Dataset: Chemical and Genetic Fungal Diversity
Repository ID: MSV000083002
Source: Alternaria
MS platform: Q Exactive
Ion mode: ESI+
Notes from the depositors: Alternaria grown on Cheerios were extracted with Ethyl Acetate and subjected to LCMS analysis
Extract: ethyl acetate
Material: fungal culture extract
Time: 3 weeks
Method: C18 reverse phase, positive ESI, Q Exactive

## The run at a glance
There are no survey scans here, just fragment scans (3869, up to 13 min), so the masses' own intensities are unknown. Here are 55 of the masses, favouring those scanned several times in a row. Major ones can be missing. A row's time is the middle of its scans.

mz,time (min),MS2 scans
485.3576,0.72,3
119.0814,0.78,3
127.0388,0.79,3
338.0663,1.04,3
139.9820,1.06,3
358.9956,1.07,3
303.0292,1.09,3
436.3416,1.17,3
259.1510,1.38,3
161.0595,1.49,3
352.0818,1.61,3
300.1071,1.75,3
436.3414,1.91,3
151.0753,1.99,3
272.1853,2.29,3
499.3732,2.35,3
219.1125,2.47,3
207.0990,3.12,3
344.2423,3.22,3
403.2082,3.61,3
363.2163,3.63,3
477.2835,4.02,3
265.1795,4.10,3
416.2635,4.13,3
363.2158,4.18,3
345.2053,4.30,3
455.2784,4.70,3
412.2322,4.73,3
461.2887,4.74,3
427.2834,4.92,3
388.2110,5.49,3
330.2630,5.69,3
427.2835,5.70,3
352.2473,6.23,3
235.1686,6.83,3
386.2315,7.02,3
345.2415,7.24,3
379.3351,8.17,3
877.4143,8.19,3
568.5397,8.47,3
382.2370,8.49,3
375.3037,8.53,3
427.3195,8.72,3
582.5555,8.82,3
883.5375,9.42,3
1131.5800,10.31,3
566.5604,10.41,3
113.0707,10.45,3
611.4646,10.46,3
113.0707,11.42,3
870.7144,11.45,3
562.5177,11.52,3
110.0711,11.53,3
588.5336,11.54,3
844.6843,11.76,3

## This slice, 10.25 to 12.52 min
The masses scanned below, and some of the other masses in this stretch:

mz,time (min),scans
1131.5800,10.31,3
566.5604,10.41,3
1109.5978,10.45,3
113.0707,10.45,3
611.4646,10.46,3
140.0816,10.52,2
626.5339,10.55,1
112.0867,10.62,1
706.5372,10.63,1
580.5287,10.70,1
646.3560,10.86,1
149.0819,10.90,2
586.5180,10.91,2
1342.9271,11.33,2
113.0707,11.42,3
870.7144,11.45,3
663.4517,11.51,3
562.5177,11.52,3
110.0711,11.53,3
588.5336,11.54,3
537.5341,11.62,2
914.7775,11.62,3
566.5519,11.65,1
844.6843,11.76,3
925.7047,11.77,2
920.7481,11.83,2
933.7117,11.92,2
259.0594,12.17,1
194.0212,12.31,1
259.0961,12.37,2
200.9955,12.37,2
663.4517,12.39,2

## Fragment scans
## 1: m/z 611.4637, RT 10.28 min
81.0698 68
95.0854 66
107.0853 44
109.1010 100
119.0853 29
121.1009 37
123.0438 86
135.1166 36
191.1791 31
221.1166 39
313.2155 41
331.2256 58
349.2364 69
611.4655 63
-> Ion formula C37H64NaO5+; adduct and structure open. Another ion of the same compound would help confirm this. Confidence 0.91.
Annotated peaks:
- 81.0698 C6H9+
- 95.0854 C7H11+
- 107.0853 C8H11+
- 109.1010 C8H13+
- 119.0853 C9H11+
- 123.0438 C7H7O2+
- 135.1166 C10H15+
- 191.1791 C14H23+
- 221.1166 C13H17O3+
- 313.2155 C21H29O2+
- 331.2256 C21H31O3+
- 349.2364 C21H33O4+
- 611.4655 precursor

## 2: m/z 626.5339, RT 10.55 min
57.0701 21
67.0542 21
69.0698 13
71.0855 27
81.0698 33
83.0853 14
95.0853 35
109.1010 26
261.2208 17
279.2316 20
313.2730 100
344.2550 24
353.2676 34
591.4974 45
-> Ion formula probably C37H72NO6+.
Annotated peaks:
- 57.0701 C4H9+
- 67.0542 C5H7+
- 69.0698 C5H9+
- 71.0855 C5H11+
- 81.0698 C6H9+
- 83.0853 C6H11+
- 95.0853 C7H11+
- 109.1010 C8H13+
- 261.2208 C18H29O+
- 279.2316 C18H31O2+
- 313.2730 C19H37O3+
- 353.2676 C21H37O4+
- 591.4974 C37H67O5+ (loss of H2O + NH3)

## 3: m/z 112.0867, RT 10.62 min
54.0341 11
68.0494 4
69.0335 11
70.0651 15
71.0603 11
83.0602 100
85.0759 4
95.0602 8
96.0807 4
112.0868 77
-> Likely formula C5H9N3 ([M+H]+, ion C5H10N3+). Confidence 0.90.
Annotated peaks:
- 54.0341 C3H4N+ (loss of C2H6N2)
- 70.0651 C4H8N+ (loss of CH2N2)
- 71.0603 C3H7N2+ (loss of C2H3N)
- 83.0602 C4H7N2+ (loss of CH3N)
- 95.0602 C5H7N2+ (loss of NH3)
- 112.0868 precursor

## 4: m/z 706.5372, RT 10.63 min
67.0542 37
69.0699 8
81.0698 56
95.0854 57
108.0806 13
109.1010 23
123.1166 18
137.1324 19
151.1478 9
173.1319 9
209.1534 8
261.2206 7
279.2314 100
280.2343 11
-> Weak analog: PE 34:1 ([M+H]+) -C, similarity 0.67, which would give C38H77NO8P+. Formula candidates: C38H77NO8P+ 0.83. If right, neutral C38H76NO8P, [M+H]+. Assuming C38H77NO8P+: fragments: 279.2314 C18H31O2+, 261.2206 C18H29O+, 209.1534 C13H21O2+, 173.1319 C13H17+, 151.1478 C11H19+, 137.1324 C10H17+, 123.1166 C9H15+, 109.1010 C8H13+, 108.0806 C7H10N+, 95.0854 C7H11+, 81.0698 C6H9+, 69.0699 C5H9+, 67.0542 C5H7+.

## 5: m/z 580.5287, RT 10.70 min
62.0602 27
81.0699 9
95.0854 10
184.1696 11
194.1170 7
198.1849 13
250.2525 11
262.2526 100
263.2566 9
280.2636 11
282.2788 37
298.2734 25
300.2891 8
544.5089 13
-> Ion formula C36H70NO4+; adduct and structure open. Confidence 1.00.
Annotated peaks:
- 62.0602 C2H8NO+
- 81.0699 C6H9+
- 95.0854 C7H11+
- 184.1696 C11H22NO+
- 194.1170 C11H16NO2+
- 198.1849 C12H24NO+
- 250.2525 C17H32N+
- 262.2526 C18H32N+
- 280.2636 C18H34NO+
- 282.2788 C18H36NO+
- 298.2734 C18H36NO2+
- 300.2891 C18H38NO2+
- 544.5089 C36H66NO2+ (loss of 2 H2O)

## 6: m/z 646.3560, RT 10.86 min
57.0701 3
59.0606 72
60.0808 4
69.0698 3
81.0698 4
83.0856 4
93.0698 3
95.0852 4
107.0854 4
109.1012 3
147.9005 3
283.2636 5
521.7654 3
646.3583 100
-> Likely formula C31H53N5O7 ([M+K]+, ion C31H53KN5O7+). Another ion of the same compound would help confirm this. Confidence 0.90.
Annotated peaks:
- 59.0606 C2H7N2+
- 60.0808 C3H10N+
- 69.0698 C5H9+
- 81.0698 C6H9+
- 83.0856 C6H11+
- 93.0698 C7H9+
- 95.0852 C7H11+
- 107.0854 C8H11+
- 109.1012 C8H13+
- 283.2636 C18H35O2+
- 646.3583 precursor

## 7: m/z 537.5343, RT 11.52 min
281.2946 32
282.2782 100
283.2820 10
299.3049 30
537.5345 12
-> Ion formula C34H69N2O2+; adduct and structure open. Confidence 1.00. Likely class: Fatty Acyls.
Annotated peaks:
- 281.2946 C18H37N2+
- 282.2782 C18H36NO+
- 299.3049 C18H39N2O+
- 537.5345 precursor

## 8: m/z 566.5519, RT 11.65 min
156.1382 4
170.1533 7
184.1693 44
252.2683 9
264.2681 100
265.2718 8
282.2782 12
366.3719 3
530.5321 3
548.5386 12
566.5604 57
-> The fragments point to ceramide: Cer 18:1;O2/18:0, C36H71NO3, [M+H]+. Double-bond positions are not determined.
Annotated peaks:
- 156.1382 C9H18NO+
- 170.1533 C10H20NO+
- 184.1693 C11H22NO+
- 252.2683 C17H34N+
- 264.2681 C18H34N+
- 282.2782 C18H36NO+
- 548.5386 C36H70NO2+ (loss of H2O)

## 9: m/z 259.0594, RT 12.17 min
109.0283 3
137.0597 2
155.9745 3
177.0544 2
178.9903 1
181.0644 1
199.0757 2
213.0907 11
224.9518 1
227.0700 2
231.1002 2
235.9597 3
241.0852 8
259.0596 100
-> Ion formula probably C14H11O5+.

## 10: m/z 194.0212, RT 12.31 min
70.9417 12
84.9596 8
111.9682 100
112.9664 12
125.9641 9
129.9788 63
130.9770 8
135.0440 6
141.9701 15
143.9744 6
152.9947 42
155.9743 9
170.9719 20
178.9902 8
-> Likely inorganic or metal-containing ion. Confidence 0.80.

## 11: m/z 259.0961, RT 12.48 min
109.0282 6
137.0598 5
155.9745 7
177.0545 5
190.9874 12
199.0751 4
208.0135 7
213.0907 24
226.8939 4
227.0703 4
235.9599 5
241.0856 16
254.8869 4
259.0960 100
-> Likely formula C15H14O4 ([M+H]+, ion C15H15O4+).

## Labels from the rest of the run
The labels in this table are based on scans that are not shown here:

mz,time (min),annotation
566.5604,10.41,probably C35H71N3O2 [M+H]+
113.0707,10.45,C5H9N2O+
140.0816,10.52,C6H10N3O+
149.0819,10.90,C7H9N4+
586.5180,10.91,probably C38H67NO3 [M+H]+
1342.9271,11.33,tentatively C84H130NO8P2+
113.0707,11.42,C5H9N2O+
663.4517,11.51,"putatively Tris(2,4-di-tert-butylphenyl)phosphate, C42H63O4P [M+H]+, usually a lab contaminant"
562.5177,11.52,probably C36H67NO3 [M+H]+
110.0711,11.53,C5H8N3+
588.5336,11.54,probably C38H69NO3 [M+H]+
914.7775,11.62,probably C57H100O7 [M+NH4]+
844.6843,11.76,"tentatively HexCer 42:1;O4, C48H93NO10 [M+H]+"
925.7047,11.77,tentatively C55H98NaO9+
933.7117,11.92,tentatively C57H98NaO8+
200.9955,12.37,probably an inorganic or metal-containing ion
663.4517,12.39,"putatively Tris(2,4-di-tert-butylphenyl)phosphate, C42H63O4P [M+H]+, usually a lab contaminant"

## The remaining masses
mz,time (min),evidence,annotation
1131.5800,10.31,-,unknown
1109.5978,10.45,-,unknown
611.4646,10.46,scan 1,probably C37H64NaO5+
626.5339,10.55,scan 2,tentatively C37H72NO6+
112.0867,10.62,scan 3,probably C5H9N3 [M+H]+
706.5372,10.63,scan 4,unknown
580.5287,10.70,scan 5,C36H70NO4+
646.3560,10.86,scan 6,probably C31H53N5O7 [M+K]+
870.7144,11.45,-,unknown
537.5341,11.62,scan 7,C34H69N2O2+
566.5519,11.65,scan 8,"Cer 18:1;O2/18:0, C36H71NO3 [M+H]+"
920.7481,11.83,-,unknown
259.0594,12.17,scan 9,tentatively C14H11O5+
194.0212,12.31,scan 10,probably an inorganic or metal-containing ion
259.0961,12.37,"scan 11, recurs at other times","probably C15H14O4 [M+H]+ (perhaps background, or a peak's tail)"